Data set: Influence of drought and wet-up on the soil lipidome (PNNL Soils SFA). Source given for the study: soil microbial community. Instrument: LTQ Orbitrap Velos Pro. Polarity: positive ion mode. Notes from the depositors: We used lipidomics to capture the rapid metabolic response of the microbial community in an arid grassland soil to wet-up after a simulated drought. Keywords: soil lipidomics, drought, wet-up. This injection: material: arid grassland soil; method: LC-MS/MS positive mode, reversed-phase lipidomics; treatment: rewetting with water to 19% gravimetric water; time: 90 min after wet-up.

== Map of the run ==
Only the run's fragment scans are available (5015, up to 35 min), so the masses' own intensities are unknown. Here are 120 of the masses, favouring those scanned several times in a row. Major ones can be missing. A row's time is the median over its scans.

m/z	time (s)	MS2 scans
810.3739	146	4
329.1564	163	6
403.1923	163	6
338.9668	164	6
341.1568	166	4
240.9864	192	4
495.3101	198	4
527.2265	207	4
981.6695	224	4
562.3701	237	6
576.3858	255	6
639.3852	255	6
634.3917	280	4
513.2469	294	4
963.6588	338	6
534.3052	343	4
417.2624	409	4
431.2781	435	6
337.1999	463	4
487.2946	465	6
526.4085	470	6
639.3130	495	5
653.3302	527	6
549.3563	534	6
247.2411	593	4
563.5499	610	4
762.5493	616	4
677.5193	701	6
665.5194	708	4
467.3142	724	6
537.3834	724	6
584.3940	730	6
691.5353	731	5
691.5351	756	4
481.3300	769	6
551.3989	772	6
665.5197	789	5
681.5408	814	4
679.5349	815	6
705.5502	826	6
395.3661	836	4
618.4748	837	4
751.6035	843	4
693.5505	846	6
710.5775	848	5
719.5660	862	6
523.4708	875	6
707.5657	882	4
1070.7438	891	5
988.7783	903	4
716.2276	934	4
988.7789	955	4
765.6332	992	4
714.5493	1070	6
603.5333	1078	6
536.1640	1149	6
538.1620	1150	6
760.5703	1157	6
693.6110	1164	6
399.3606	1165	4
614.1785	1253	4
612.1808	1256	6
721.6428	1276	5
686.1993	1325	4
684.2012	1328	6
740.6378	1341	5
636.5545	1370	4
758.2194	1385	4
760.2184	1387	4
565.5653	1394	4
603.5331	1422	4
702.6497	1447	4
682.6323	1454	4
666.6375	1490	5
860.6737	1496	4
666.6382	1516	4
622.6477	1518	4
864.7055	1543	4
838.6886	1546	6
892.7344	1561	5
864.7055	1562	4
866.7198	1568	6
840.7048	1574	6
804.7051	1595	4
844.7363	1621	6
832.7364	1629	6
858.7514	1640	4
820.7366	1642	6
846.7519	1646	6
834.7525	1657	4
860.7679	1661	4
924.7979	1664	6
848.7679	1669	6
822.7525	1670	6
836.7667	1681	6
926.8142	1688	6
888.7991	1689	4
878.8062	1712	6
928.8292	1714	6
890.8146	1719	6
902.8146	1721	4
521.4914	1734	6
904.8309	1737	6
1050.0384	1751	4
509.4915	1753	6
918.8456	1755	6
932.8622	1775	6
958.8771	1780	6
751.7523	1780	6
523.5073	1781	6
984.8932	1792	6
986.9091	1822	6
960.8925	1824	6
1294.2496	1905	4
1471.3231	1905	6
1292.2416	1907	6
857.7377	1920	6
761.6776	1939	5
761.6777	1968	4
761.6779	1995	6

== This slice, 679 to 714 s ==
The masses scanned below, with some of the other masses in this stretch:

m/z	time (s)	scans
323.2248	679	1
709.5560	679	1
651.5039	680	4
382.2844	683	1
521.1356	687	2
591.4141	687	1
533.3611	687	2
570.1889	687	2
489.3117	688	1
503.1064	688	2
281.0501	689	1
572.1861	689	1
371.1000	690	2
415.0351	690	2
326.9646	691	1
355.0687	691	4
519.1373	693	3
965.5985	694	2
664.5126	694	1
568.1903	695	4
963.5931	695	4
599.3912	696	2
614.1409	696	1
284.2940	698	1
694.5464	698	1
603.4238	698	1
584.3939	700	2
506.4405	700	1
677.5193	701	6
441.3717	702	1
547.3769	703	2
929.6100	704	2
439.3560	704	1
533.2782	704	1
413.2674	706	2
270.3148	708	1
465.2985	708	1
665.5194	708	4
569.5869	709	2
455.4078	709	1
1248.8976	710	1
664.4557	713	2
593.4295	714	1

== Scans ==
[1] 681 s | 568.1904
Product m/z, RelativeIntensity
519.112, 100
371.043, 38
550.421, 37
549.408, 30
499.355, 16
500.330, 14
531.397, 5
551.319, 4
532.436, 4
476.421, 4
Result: Likely siloxane background ion. A better scan would help confirm this. Estimated probability 0.93.

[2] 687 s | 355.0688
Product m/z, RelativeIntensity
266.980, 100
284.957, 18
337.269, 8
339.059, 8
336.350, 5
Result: Likely siloxane background ion. A better scan would help confirm this. Estimated probability 0.93.

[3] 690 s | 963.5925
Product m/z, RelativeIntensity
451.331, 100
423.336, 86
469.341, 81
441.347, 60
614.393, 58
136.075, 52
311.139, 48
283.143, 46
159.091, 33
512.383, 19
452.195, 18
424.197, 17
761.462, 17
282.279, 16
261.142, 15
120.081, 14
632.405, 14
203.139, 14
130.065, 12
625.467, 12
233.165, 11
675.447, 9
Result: By mass alone: 159.091 C10H11N2+, 136.075 C8H10NO+, 130.065 C9H8N+, 120.081 C8H10N+. Often a marker: 159.091 (tryptophan immonium), 136.075 (tyrosine immonium); isomers are possible. No confident formula. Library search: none.

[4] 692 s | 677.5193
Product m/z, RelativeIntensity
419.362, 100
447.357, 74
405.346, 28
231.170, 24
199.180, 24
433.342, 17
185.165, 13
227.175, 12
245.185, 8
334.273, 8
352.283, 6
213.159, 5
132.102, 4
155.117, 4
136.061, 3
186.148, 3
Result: Candidate ion formulas, none certain: C38H69N4O6+ 0.16; C36H74N2O7P+ 0.15. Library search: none.

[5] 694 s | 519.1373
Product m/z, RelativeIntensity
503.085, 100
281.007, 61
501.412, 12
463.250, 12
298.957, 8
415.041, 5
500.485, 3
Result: Likely siloxane background ion. A better scan would help confirm this. Estimated probability 0.93.

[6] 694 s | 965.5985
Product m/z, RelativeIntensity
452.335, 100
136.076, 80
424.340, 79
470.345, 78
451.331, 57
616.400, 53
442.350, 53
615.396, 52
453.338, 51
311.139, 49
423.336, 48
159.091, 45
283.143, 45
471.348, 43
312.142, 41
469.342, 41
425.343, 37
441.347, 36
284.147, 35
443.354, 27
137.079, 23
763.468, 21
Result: By mass alone: 159.091 C10H11N2+, 136.076 C8H10NO+. Often a marker: 159.091 (tryptophan immonium), 136.076 (tyrosine immonium); isomers are possible. No confident formula. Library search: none.

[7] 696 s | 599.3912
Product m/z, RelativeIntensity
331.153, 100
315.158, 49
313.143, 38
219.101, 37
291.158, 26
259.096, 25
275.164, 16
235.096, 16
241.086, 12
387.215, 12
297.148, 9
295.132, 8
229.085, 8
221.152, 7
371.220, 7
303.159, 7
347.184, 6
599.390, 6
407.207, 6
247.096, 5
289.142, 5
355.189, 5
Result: Candidate ion formulas, none certain: C36H55O7+ 0.75. The first would be C36H54O7 as [M+H]+. If C36H55O7+: fragments: 387.215 C23H31O5+, 371.220 C23H31O4+, 355.189 C22H27O4+, 347.184 C20H27O5+, 331.153 C19H23O5+, 315.158 C19H23O4+, 313.143 C19H21O4+, 303.159 C18H23O4+, 297.148 C19H21O3+, 295.132 C19H19O3+, 291.158 C17H23O4+, 289.142 C17H21O4+, 275.164 C17H23O3+, 259.096 C15H15O4+, 247.096 C14H15O4+, 241.086 C15H13O3+, 235.096 C13H15O4+, 229.085 C14H13O3+, 221.152 C14H21O2+, 219.101 C13H15O3+. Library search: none.

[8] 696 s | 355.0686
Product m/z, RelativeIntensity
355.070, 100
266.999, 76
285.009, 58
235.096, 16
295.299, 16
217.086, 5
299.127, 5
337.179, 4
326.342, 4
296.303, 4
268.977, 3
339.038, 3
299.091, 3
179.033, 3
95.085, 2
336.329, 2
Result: Likely siloxane background ion. Estimated probability 0.95.

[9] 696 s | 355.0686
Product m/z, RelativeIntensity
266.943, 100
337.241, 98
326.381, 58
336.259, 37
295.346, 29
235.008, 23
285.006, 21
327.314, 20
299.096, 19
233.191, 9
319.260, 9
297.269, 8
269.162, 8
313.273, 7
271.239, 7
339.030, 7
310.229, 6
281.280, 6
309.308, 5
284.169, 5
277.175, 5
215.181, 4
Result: Likely siloxane background ion. A better scan would help confirm this. Estimated probability 0.93.

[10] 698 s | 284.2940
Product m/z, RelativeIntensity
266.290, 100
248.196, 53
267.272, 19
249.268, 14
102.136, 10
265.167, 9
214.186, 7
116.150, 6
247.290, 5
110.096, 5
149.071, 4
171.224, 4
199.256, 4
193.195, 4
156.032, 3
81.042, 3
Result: Tentative composition C18H38NO+. Some main peaks are unassigned, so the spectrum may be mixed.

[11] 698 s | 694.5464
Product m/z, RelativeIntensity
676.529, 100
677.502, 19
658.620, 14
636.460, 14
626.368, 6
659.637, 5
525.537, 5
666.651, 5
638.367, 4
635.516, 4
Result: Likely inorganic or metal-containing ion. Estimated probability 0.65.

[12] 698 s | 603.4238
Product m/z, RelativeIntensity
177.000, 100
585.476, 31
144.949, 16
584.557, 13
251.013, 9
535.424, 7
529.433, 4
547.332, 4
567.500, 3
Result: Tentative composition C36H59O7+. A better scan would help confirm this. Some main peaks are unassigned, so the spectrum may be mixed.

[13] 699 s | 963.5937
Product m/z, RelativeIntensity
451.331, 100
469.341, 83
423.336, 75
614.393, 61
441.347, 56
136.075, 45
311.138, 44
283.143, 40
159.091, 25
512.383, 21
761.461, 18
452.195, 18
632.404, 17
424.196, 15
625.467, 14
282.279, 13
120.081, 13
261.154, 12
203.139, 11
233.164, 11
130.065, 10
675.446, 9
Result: By mass alone: 159.091 C10H11N2+, 136.075 C8H10NO+, 130.065 C9H8N+, 120.081 C8H10N+. Often a marker: 159.091 (tryptophan immonium), 136.075 (tyrosine immonium); isomers are possible. No confident formula. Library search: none.

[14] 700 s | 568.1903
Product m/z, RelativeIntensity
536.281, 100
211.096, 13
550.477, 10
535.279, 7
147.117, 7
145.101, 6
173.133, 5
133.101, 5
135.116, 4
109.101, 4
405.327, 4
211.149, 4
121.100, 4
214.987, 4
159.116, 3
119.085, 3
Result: Likely siloxane background ion. A better scan would help confirm this. Estimated probability 0.93.

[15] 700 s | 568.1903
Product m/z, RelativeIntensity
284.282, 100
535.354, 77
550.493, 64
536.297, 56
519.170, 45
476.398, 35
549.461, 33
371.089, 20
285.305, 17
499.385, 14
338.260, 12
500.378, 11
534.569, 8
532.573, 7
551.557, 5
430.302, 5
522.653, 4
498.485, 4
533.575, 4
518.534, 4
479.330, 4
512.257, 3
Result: Likely siloxane background ion. A better scan would help confirm this. Estimated probability 0.93.

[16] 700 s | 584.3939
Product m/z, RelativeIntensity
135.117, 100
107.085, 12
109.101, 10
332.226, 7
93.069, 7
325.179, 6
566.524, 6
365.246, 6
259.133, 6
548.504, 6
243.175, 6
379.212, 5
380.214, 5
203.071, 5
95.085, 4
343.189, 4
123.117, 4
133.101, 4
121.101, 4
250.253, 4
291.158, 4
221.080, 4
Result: By mass alone: 135.117 C10H15+, 109.101 C8H13+, 107.085 C8H11+, 93.069 C7H9+. Candidate ion formulas, none certain: C35H54NO6+ 0.47. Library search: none.

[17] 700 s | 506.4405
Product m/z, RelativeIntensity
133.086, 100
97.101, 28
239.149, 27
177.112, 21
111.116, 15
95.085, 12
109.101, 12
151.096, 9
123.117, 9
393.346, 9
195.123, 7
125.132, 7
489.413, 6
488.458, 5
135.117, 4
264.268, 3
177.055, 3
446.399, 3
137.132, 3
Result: [M+NH4]+ of C28H56O6; a weak lead is CCCCCCCCC=CCCCCCCCCOCCOCCOCCOCCOCCO or something close to it. Estimated probability 0.65.
Peak assignments: 95.085 = C7H11+; 97.101 = C7H13+; 109.101 = C8H13+; 111.116 = C8H15+; 123.117 = C9H15+; 125.132 = C9H17+; 151.096 = C6H15O4+; 195.123 = C8H19O5+; 239.149 = C10H23O6+; 489.413 = C28H57O6+ (NH3 lost)

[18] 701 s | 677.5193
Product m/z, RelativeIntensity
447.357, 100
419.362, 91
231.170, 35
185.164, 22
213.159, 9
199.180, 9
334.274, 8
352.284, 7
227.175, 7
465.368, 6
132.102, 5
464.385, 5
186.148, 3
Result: Candidate ion formulas, none certain: C38H69N4O6+ 0.20; C36H74N2O7P+ 0.12. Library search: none.

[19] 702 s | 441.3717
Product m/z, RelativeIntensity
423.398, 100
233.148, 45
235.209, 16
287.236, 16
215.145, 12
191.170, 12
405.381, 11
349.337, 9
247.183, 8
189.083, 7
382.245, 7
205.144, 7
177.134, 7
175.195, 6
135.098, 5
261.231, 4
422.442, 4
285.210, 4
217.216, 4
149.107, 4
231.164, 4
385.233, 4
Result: Tentative composition C30H49O2+. A better scan would help confirm this. Some main peaks are unassigned, so the spectrum may be mixed.

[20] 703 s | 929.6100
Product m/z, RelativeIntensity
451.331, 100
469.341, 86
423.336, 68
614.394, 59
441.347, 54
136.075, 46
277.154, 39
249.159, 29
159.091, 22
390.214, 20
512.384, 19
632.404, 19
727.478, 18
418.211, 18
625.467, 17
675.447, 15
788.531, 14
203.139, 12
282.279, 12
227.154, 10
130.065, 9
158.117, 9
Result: By mass alone: 159.091 C10H11N2+, 158.117 C8H16NO2+, 136.075 C8H10NO+, 130.065 C9H8N+. Often a marker: 159.091 (tryptophan immonium), 136.075 (tyrosine immonium); isomers are possible. No confident formula. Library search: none.

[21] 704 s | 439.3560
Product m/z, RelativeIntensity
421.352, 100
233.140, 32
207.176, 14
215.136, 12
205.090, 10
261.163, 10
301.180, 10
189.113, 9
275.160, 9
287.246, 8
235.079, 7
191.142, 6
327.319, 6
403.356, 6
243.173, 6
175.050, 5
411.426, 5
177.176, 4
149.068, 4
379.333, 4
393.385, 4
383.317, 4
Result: Tentative composition C30H47O2+. Some main peaks are unassigned, so the spectrum may be mixed.

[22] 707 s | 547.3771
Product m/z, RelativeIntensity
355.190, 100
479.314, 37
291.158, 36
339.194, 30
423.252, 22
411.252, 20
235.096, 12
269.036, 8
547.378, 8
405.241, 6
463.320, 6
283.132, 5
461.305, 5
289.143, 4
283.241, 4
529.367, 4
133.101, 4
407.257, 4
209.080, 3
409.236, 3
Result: Tentative composition C36H51O4+. This ion alone may not settle the call. Estimated probability 0.56.
Peak assignments: 235.096 = C13H15O4+; 283.132 = C18H19O3+; 283.241 = C21H31+; 289.143 = C17H21O4+; 291.158 = C17H23O4+; 339.194 = C22H27O3+; 355.190 = C22H27O4+; 405.241 = C27H33O3+; 411.252 = C26H35O4+; 423.252 = C27H35O4+; 461.305 = C31H41O3+ (C5H10O lost); 463.320 = C31H43O3+ (C5H8O lost); 479.314 = C31H43O4+ (C5H8 lost); 547.378 = precursor

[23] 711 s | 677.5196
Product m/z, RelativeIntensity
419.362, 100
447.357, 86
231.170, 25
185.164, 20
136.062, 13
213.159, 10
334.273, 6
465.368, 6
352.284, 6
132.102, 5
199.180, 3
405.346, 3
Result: By mass alone: 136.062 C5H6N5+, 132.102 C6H14NO2+. Candidate ion formulas, none certain: C38H69N4O6+ 0.18. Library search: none.

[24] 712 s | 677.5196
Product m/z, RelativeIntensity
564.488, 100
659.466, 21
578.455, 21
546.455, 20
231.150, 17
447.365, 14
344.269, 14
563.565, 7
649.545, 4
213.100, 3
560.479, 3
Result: Candidate ion formulas, none certain: C36H74N2O7P+ 0.15. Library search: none.

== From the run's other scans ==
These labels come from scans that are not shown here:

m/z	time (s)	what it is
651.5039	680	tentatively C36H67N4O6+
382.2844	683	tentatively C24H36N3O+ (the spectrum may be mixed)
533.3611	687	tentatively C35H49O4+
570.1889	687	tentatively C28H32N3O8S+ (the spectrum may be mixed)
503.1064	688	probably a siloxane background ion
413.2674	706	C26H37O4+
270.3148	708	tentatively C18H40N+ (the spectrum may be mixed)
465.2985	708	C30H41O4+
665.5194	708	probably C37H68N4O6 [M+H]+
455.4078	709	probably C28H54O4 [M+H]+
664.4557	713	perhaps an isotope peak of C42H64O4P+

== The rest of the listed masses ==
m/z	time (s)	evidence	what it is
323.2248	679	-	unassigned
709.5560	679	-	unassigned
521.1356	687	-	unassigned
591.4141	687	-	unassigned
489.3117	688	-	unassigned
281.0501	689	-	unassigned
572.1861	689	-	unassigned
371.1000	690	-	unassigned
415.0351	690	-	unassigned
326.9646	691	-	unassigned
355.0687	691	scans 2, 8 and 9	probably a siloxane background ion
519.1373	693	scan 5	probably a siloxane background ion
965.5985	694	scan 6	unassigned
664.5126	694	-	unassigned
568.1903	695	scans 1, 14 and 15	probably a siloxane background ion
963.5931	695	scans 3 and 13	unassigned
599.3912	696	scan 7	unassigned
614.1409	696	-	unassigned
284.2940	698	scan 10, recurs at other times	tentatively C18H38NO+ (the spectrum may be mixed) (perhaps background, or a peak's tail)
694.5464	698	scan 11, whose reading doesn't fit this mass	unassigned
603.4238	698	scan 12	tentatively C36H59O7+ (the spectrum may be mixed)
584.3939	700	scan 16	unassigned
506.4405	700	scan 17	tentatively CCCCCCCCC=CCCCCCCCCOCCOCCOCCOCCOCCO or an isomer, C28H56O6 [M+NH4]+, usually a lab contaminant
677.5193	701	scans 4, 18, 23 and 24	unassigned
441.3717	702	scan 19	tentatively C30H49O2+ (the spectrum may be mixed)
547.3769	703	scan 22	tentatively C36H51O4+
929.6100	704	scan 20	unassigned
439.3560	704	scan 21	tentatively C30H47O2+ (the spectrum may be mixed)
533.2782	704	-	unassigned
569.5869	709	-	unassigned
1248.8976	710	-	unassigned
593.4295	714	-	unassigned